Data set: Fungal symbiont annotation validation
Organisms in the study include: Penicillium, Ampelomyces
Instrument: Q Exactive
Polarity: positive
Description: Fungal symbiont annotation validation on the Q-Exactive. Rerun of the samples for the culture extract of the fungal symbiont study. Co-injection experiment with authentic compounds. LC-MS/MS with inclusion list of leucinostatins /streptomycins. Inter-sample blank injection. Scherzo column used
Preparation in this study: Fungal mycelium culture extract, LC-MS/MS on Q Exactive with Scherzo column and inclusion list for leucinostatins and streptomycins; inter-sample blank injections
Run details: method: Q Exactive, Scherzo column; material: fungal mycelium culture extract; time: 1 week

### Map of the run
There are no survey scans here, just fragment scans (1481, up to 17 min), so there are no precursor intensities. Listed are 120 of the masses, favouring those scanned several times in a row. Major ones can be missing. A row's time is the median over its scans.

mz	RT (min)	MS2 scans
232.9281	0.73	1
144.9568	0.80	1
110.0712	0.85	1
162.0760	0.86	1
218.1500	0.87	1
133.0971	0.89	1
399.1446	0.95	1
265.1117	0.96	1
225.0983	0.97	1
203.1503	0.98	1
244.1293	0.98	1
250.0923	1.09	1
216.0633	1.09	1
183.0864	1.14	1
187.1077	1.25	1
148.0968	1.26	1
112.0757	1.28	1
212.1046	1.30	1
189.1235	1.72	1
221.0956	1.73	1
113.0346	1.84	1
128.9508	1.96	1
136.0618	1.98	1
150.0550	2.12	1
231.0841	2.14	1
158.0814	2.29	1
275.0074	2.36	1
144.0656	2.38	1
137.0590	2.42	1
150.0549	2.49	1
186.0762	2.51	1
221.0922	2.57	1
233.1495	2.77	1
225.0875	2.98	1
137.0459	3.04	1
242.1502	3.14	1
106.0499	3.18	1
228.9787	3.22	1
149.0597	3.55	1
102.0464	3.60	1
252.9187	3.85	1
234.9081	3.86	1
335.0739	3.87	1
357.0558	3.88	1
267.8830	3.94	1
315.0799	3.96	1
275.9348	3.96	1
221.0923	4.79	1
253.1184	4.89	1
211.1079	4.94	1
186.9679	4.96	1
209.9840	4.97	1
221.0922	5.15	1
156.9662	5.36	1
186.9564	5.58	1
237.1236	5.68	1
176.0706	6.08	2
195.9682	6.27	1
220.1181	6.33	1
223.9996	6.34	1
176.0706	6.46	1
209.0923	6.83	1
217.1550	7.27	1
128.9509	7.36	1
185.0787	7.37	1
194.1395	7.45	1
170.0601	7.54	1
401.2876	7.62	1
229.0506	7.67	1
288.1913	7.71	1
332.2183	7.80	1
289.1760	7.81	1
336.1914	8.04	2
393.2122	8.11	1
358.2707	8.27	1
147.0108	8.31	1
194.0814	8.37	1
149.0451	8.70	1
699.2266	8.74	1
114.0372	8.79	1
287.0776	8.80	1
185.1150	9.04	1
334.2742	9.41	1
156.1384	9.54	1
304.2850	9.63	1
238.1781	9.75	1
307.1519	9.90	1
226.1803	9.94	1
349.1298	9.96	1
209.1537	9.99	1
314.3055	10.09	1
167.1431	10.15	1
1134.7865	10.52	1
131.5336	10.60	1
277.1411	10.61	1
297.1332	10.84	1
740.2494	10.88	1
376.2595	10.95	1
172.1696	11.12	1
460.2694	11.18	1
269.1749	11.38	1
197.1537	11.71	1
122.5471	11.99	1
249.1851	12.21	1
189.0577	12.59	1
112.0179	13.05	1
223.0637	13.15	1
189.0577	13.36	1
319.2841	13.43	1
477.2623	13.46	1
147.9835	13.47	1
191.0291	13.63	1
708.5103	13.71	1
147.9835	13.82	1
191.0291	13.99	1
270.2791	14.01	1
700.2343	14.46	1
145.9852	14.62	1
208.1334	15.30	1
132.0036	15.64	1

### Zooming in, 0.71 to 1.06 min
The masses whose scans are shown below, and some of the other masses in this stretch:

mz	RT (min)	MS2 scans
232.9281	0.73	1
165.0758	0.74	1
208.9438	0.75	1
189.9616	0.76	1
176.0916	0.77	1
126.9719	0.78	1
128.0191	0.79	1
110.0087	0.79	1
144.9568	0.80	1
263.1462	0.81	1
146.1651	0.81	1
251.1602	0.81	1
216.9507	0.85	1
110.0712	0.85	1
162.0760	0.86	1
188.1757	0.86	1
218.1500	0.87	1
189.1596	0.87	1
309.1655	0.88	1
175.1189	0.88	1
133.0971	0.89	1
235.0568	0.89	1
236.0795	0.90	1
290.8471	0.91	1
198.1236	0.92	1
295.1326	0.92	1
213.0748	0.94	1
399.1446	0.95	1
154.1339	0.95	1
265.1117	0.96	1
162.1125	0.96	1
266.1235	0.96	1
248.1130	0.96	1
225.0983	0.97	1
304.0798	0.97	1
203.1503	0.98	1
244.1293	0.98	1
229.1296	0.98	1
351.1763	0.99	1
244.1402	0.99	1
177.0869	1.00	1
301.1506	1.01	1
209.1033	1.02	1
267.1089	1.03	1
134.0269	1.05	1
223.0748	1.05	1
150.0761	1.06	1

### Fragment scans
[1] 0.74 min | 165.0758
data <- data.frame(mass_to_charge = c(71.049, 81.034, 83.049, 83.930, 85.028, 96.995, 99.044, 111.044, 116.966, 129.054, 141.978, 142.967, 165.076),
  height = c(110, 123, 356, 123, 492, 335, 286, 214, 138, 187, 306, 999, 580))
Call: C6H13O5+; most likely C6H12O5 as [M+H]+. No structure assigned.

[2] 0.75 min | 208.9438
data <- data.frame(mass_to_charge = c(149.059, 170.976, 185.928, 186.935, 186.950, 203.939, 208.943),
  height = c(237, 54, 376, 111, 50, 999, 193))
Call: Likely inorganic or metal-containing ion. Confidence 0.80.

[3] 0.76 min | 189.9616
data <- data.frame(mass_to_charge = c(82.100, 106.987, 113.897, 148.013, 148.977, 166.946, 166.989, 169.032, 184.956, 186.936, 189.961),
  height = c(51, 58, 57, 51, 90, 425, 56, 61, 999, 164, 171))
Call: Likely inorganic or metal-containing ion. Confidence 0.80.

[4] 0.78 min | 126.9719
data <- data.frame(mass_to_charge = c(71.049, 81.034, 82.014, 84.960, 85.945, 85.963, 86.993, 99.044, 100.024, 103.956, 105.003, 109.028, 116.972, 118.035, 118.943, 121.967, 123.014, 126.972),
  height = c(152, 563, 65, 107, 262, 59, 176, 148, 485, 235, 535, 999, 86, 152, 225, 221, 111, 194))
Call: Formula: undetermined. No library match.

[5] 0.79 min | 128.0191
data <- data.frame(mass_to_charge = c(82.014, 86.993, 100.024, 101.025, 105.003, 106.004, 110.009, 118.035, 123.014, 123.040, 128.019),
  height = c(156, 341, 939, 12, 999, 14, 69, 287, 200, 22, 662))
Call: Probably not a sample metabolite as such: magnesium adduct ion, MgC3H6NO3+. Confidence 0.73.

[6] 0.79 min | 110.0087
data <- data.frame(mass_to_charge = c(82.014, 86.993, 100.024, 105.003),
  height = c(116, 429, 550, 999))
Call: Probably not a sample metabolite as such: magnesium adduct ion, MgC3H4NO2+. Confidence 0.96.

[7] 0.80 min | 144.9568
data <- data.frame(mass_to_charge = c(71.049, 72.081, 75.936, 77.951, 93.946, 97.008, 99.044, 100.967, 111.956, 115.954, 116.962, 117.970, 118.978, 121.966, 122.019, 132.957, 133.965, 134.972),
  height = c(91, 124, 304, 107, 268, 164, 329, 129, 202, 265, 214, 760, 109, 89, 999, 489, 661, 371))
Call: Neutral losses: CO to 116.962, CO2 to 100.967. Formula: undetermined. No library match.

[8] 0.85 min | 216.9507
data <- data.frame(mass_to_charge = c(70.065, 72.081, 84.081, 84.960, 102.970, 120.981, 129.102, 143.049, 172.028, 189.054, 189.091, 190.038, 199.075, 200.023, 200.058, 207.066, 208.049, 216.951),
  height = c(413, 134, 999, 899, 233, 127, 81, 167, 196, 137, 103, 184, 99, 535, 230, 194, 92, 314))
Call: Likely inorganic or metal-containing ion. This scan alone may not settle the call. Confidence 0.78.

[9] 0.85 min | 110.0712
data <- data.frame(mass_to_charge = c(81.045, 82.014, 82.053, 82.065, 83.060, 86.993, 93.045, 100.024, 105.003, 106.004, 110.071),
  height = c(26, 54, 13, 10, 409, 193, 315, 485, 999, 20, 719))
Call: C5H8N3+; most likely C5H7N3 as [M+H]+. No structure assigned. Much of the strong signal is not assigned to this ion.

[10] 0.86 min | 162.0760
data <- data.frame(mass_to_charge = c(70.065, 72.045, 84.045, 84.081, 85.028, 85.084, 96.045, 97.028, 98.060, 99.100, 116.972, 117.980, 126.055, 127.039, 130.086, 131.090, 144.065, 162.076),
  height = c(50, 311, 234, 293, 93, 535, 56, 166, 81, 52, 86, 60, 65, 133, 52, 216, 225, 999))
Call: The ion is C6H12NO4+. Confidence 1.00.
Chance of each structure: 0.25 3-amino-3-deoxy-glucopyranose, NC1C(O)C(O)OC(CO)C1O as [M+H-H2O]+; 0.10 2-amino-6,8-dioxabicyclo[3.2.1]octane-3,4-diol, NC1C2COC(O2)C(O)C1O as [M+H]+; 0.05 Glucosamine, NC1C(O)OC(CO)C(O)C1O as [M+H-H2O]+; 0.04 2-amino-3,4,5,6-tetrahydroxyhexanal, NC(C=O)C(O)C(O)C(O)CO as [M+H-H2O]+; 0.56 other
Peak formulas, by exact mass: 70.065 = C4H8N+ (C2H4O4 lost); 72.045 = C3H6NO+ (C3H6O3 lost); 84.045 = C4H6NO+ (C2H6O3 lost); 84.081 = C5H10N+ (CH2O4 lost); 85.028 = C4H5O2+ (C2H7NO2 lost); 96.045 = C5H6NO+; 97.028 = C5H5O2+; 98.060 = C5H8NO+ (CH2O2 + H2O lost); 126.055 = C6H8NO2+ (2 H2O lost); 127.039 = C6H7O3+ (H2O + NH3 lost); 144.065 = C6H10NO3+ (H2O lost); 162.076 = C6H12NO4+ precursor

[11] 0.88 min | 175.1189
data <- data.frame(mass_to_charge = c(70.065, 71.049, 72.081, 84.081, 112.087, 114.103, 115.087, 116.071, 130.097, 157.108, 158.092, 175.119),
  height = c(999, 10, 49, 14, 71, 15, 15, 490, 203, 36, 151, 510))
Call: [M+H]+ of C6H14N4O2, probably Arginine, NC(N)=NCCCC(N)C(=O)O. Confidence 0.84. Likely class: Carboxylic acids and derivatives.
Chance of each structure for C6H14N4O2 [M+H]+: 0.84 Arginine, NC(N)=NCCCC(N)C(=O)O; 0.16 other
Peak formulas, by exact mass: 70.065 = C4H8N+; 72.081 = C4H10N+; 112.087 = C5H10N3+ (CH5NO2 lost); 116.071 = C5H10NO2+ from *CCCC(N)C(=O)O; 130.097 = C5H12N3O+ (CH3NO lost); 158.092 = C6H12N3O2+ (NH3 lost); 175.119 = C6H15N4O2+ precursor

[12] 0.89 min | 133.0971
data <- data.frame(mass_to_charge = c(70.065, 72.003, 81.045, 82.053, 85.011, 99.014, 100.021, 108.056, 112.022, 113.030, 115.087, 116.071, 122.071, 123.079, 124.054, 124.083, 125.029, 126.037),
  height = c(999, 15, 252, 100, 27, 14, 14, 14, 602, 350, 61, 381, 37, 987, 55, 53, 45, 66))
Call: C5H13N2O2+; most likely C5H12N2O2 as [M+H]+. No structure assigned. Much of the strong signal is not assigned to this ion.

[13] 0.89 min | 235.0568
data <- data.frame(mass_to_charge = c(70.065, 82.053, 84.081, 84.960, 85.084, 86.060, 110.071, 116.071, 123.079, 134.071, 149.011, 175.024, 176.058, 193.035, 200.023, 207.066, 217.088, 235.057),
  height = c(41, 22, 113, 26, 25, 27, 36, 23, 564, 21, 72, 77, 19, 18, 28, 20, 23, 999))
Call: Formula: undetermined. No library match.

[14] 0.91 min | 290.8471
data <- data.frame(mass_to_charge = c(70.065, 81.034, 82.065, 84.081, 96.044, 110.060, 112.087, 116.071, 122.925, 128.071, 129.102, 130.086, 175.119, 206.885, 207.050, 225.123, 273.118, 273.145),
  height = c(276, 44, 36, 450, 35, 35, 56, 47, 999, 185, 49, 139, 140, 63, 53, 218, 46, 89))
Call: Small ions: 84.081 C5H10N+, 70.065 C4H8N+. Often a marker: 84.081 (lysine or pipecolate immonium), 70.065 (proline immonium); isomers are possible. Formula: undetermined. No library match.

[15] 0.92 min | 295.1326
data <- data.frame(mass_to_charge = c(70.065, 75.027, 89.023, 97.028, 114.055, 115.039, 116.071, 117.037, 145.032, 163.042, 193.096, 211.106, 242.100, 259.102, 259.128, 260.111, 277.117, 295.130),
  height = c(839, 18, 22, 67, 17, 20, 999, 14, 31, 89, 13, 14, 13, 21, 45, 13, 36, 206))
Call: C11H23N2O5S+; most likely C11H22N2O5S as [M+H]+. No structure assigned. Confidence 0.74. Likely class: Carboxylic acids and derivatives.
Peak formulas, by exact mass: 70.065 = C4H8N+; 97.028 = C5H5O2+; 116.071 = C5H10NO2+; 163.042 = C6H11O3S+; 295.130 = C11H23N2O5S+ precursor

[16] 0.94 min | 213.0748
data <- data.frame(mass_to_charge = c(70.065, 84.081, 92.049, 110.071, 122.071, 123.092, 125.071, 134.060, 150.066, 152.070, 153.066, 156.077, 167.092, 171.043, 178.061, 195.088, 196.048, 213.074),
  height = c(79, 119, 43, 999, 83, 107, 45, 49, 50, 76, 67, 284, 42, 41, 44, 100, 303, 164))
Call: Appears at about the same time as scan 11, and the two masses fit one molecule, C6H14N4O2, as [M+H]+ there and [M+K]+ here. [M+K]+ of C6H14N4O2, probably Arginine, NC(N)=NCCCC(N)C(=O)O. Confidence 0.78. Likely class: Carboxylic acids and derivatives. Another ion of the same compound would help confirm this.
Peak formulas, by exact mass: 70.065 = C4H8N+; 84.081 = C5H10N+; 110.071 = C5H8N3+; 122.071 = C6H8N3+; 125.071 = C6H9N2O+; 156.077 = C6H10N3O2+; 196.048 = C6H11KN3O2+ (NH3 lost); 213.074 = C6H14KN4O2+ precursor

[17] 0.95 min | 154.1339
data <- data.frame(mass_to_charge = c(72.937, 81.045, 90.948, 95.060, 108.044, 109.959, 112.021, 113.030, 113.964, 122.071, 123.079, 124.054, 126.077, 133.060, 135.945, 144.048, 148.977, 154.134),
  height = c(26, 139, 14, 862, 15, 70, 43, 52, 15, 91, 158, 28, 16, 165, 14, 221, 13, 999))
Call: C8H16N3+; most likely C8H15N3 as [M+H]+. No structure assigned. Confidence 0.80.
Peak formulas, by exact mass: 81.045 = C4H5N2+ (C4H11N lost); 95.060 = C5H7N2+ (C3H9N lost); 154.134 = C8H16N3+ precursor

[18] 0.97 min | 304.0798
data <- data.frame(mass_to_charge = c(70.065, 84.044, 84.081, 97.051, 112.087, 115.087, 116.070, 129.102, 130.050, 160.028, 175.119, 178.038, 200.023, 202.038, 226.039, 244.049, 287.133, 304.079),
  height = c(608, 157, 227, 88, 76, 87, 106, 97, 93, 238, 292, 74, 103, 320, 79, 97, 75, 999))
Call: The ion is C10H19KNO7+. Another ion of the same compound would help confirm this.

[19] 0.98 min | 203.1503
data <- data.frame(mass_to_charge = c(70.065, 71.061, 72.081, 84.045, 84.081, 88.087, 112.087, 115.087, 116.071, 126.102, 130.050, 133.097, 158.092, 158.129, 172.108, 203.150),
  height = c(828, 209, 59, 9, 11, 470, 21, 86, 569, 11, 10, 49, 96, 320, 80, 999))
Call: Tentatively Symmetric dimethylarginine, CN=C(NC)NCCCC(N)C(=O)O (C8H18N4O2, [M+H]+). Confidence 0.53. Likely class: Carboxylic acids and derivatives.
Chance of each structure for C8H18N4O2 [M+H]+: 0.53 Symmetric dimethylarginine, CN=C(NC)NCCCC(N)C(=O)O; 0.12 N,N-dimethylarginine, [H]N=C(NCCCC(N)C(=O)O)N(C)C; 0.35 other
Peak formulas, by exact mass: 70.065 = C4H8N+; 71.061 = C3H7N2+; 72.081 = C4H10N+; 88.087 = C3H10N3+; 115.087 = C5H11N2O+ (C3H8N2O lost); 116.071 = C5H10NO2+ (C3H9N3 lost); 133.097 = C5H13N2O2+ (C3H6N2 lost); 158.092 = C6H12N3O2+ (C2H7N lost); 158.129 = C7H16N3O+ (CH3NO lost); 172.108 = C7H14N3O2+ (CH5N lost); 203.150 = C8H19N4O2+ precursor

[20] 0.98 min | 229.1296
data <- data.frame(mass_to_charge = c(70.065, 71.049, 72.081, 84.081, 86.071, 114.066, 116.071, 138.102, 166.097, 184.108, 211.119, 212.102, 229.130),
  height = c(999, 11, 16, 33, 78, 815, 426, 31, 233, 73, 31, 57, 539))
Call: [M+H]+, C9H16N4O3, CC1N=C(NCCCC(N)C(=O)O)NC1=O, N(delta)-(5-Methyl-4-oxo-2-imidazolin-2-yl)ornithine [level 2] Ambiguous: Cc1[nH]c(NCCCC(N)C(=O)O)nc1O fits too. Compound class: Organic acids and derivatives > Carboxylic acids and derivatives.
Peak formulas, by exact mass: 70.065 = C4H8N+; 86.071 = C3H8N3+; 114.066 = C4H8N3O+; 116.071 = C5H10NO2+; 166.097 = C8H12N3O+ (CH5NO2 lost); 184.108 = C8H14N3O2+ (CH3NO lost); 211.119 = C9H15N4O2+ (H2O lost); 212.102 = C9H14N3O3+ (NH3 lost); 229.130 = C9H17N4O3+ precursor

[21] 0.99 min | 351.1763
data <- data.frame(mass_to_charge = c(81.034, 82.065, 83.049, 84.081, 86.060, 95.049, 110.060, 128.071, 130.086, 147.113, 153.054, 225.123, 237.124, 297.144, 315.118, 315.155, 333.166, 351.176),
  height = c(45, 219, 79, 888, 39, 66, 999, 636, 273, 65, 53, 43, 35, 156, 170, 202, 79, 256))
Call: C14H27N2O8+; most likely C14H26N2O8 as [M+H]+. No structure assigned. Confidence 0.96. Likely class: Carboxylic acids and derivatives.
Peak formulas, by exact mass: 81.034 = C5H5O+; 82.065 = C5H8N+; 83.049 = C5H7O+; 84.081 = C5H10N+; 95.049 = C6H7O+; 110.060 = C6H8NO+; 128.071 = C6H10NO2+; 130.086 = C6H12NO2+; 147.113 = C6H15N2O2+; 153.054 = C8H9O3+; 225.123 = C11H17N2O3+; 297.144 = C14H21N2O5+ (3 H2O lost); 315.155 = C14H23N2O6+ (2 H2O lost); 333.166 = C14H25N2O7+ (H2O lost); 351.176 = C14H27N2O8+ precursor

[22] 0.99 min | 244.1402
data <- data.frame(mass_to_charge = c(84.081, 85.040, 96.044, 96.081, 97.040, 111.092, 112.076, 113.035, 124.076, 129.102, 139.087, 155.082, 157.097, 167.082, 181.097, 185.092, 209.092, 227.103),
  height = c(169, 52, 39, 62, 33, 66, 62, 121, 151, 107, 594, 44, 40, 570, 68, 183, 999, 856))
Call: Small ions: 167.082 C8H11N2O2+, 139.087 C7H11N2O+, 129.102 C6H13N2O+, 124.076 C7H10NO+, 113.035 C4H5N2O2+, 112.076 C6H10NO+, 111.092 C6H11N2+, 96.081 C6H10N+, 85.040 C3H5N2O+, 84.081 C5H10N+. Often a marker: 84.081 (lysine or pipecolate immonium); isomers are possible. Formula: undetermined. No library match.

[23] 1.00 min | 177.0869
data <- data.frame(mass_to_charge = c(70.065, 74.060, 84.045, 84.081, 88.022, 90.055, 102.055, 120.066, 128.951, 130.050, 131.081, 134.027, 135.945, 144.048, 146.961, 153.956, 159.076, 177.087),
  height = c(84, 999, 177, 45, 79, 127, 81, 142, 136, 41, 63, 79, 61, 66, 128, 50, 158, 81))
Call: Tentatively Glycyl-dl-threonine, CC(O)C(NC(=O)CN)C(=O)O or a related isomer (C6H12N2O4, [M+H]+). Confidence 0.62. Likely class: Carboxylic acids and derivatives.
Peak formulas, by exact mass: 70.065 = C4H8N+; 74.060 = C3H8NO+; 84.045 = C4H6NO+ (C2H7NO3 lost); 84.081 = C5H10N+ (CH3NO4 lost); 90.055 = C3H8NO2+ (C3H5NO2 lost); 102.055 = C4H8NO2+ (C2H5NO2 lost); 120.066 = C4H10NO3+ (C2H3NO lost); 130.050 = C5H8NO3+ (CH5NO lost); 131.081 = C5H11N2O2+ (CH2O2 lost); 159.076 = C6H11N2O3+ (H2O lost); 177.087 = C6H13N2O4+ precursor

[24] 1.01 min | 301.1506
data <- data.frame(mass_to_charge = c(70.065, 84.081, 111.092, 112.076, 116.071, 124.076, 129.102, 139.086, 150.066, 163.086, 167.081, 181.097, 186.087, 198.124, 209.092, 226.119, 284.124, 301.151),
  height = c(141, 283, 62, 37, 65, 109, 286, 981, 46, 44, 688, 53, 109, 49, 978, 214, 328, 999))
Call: The ion is C12H21N4O5+. Confidence 0.96.
Peak formulas, by exact mass: 70.065 = C4H8N+; 84.081 = C5H10N+; 111.092 = C6H11N2+; 116.071 = C5H10NO2+; 124.076 = C7H10NO+; 129.102 = C6H13N2O+; 139.086 = C7H11N2O+; 150.066 = C7H8N3O+; 163.086 = C9H11N2O+; 167.081 = C8H11N2O2+; 181.097 = C9H13N2O2+; 186.087 = C7H12N3O3+; 198.124 = C9H16N3O2+; 209.092 = C10H13N2O3+ (C2H8N2O2 lost); 226.119 = C10H16N3O3+ (C2H5NO2 lost); 284.124 = C12H18N3O5+ (NH3 lost); 301.151 = C12H21N4O5+ precursor

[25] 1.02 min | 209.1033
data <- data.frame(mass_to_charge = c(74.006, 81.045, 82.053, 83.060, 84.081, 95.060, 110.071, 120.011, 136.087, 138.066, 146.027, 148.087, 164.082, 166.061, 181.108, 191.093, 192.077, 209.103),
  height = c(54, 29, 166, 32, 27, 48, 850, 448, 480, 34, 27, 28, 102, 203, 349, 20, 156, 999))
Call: C9H13N4O2+; most likely C9H12N4O2 as [M+H]+. No structure assigned. Confidence 0.91. Likely class: Carboxylic acids and derivatives.
Chance of each structure for C9H12N4O2 [M+H]+: 0.15 3-(1H-imidazol-5-ylmethyl)-6-methylpiperazine-2,5-dione, CC1NC(=O)C(Cc2cnc[nH]2)NC1=O (in silico); 0.03 CC1N=C(C(N)Cc2cnc[nH]2)OC1=O (in silico); 0.82 other
Peak formulas, by exact mass: 95.060 = C5H7N2+; 110.071 = C5H8N3+ (C4H5NO2 lost); 136.087 = C7H10N3+ (C2H3NO2 lost); 138.066 = C6H8N3O+ (C3H5NO lost); 164.082 = C8H10N3O+ (CH3NO lost); 166.061 = C7H8N3O2+ (C2H5N lost); 181.108 = C8H13N4O+ (CO lost); 192.077 = C9H10N3O2+ (NH3 lost); 209.103 = C9H13N4O2+ precursor

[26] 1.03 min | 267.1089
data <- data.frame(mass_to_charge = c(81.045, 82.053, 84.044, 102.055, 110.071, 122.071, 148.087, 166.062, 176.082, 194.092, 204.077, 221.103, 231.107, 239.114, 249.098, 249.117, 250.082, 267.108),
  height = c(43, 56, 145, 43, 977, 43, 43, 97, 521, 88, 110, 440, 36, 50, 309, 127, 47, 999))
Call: Tentatively O=C1CCC(C(=O)NC(Cc2cnc[nH]2)C(=O)O)N1 or a related isomer (C11H14N4O4, [M+H]+). Confidence 0.59. Likely class: Carboxylic acids and derivatives.
Peak formulas, by exact mass: 81.045 = C4H5N2+; 84.044 = C4H6NO+; 102.055 = C4H8NO2+; 110.071 = C5H8N3+; 122.071 = C6H8N3+; 148.087 = C8H10N3+; 166.062 = C7H8N3O2+; 176.082 = C9H10N3O+ (C2H5NO3 lost); 194.092 = C9H12N3O2+ (C2H3NO2 lost); 204.077 = C10H10N3O2+ (CH5NO2 lost); 221.103 = C10H13N4O2+ (CH2O2 lost); 239.114 = C10H15N4O3+ (CO lost); 249.098 = C11H13N4O3+ (H2O lost); 250.082 = C11H12N3O4+ (NH3 lost); 267.108 = C11H15N4O4+ precursor

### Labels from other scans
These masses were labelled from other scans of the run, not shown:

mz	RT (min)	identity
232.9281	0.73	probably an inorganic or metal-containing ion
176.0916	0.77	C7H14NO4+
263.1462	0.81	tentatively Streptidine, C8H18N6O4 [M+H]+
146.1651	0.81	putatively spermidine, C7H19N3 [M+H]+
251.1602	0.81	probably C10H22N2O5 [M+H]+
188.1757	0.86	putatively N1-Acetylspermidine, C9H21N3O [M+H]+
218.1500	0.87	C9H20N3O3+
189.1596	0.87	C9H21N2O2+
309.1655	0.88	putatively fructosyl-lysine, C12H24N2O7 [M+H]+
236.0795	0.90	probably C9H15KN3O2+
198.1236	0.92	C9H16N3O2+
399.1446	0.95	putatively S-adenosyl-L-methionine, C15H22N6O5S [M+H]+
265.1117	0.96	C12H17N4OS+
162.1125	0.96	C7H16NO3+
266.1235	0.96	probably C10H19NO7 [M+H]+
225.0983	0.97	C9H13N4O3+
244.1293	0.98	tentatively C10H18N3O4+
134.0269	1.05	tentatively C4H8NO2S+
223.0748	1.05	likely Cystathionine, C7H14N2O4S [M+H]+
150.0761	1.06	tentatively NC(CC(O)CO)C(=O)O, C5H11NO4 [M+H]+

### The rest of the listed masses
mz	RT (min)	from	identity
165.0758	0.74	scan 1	probably C6H12O5 [M+H]+
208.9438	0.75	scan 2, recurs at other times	probably an inorganic or metal-containing ion (perhaps background, or a peak's tail)
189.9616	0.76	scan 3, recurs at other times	probably an inorganic or metal-containing ion (perhaps background, or a peak's tail)
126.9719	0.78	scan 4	not assigned
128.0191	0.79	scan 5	probably a magnesium adduct ion
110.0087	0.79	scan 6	probably a magnesium adduct ion
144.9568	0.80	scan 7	not assigned
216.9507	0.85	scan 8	probably an inorganic or metal-containing ion
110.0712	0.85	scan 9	probably C5H7N3 [M+H]+ (the spectrum may be mixed)
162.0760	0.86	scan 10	C6H12NO4+
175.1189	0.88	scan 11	likely Arginine, C6H14N4O2 [M+H]+
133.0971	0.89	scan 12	probably C5H12N2O2 [M+H]+ (the spectrum may be mixed)
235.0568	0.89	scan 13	not assigned
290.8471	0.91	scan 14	not assigned
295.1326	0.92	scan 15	probably C11H22N2O5S [M+H]+
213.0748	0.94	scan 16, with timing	probably [M+K]+ of the molecule that gives 175.1189 (likely Arginine)
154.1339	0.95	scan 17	probably C8H15N3 [M+H]+
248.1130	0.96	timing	probably [M+H-H2O]+ of the molecule that gives 266.1235 (C10H19NO7)
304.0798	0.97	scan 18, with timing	probably [M+K]+ of the molecule that gives 266.1235 (C10H19NO7)
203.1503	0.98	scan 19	tentatively Symmetric dimethylarginine, C8H18N4O2 [M+H]+
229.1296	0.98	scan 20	putatively N(delta)-(5-Methyl-4-oxo-2-imidazolin-2-yl)ornithine or an isomer, C9H16N4O3 [M+H]+
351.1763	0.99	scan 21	probably C14H26N2O8 [M+H]+
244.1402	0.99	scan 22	not assigned
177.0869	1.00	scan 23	tentatively Glycyl-dl-threonine or an isomer, C6H12N2O4 [M+H]+
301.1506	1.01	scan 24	C12H21N4O5+
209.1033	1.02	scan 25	probably C9H12N4O2 [M+H]+
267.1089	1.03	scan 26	tentatively O=C1CCC(C(=O)NC(Cc2cnc[nH]2)C(=O)O)N1 or an isomer, C11H14N4O4 [M+H]+

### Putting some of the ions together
- At 0.88 min, 2 masses probably come from one molecule, likely Arginine (C6H14N4O2): 175.1189 [M+H]+ and 213.0748 [M+K]+.
- At 0.96 min, 3 masses probably come from one molecule, C10H19NO7: 266.1235 [M+H]+, 304.0798 [M+K]+ and 248.1130 [M+H-H2O]+.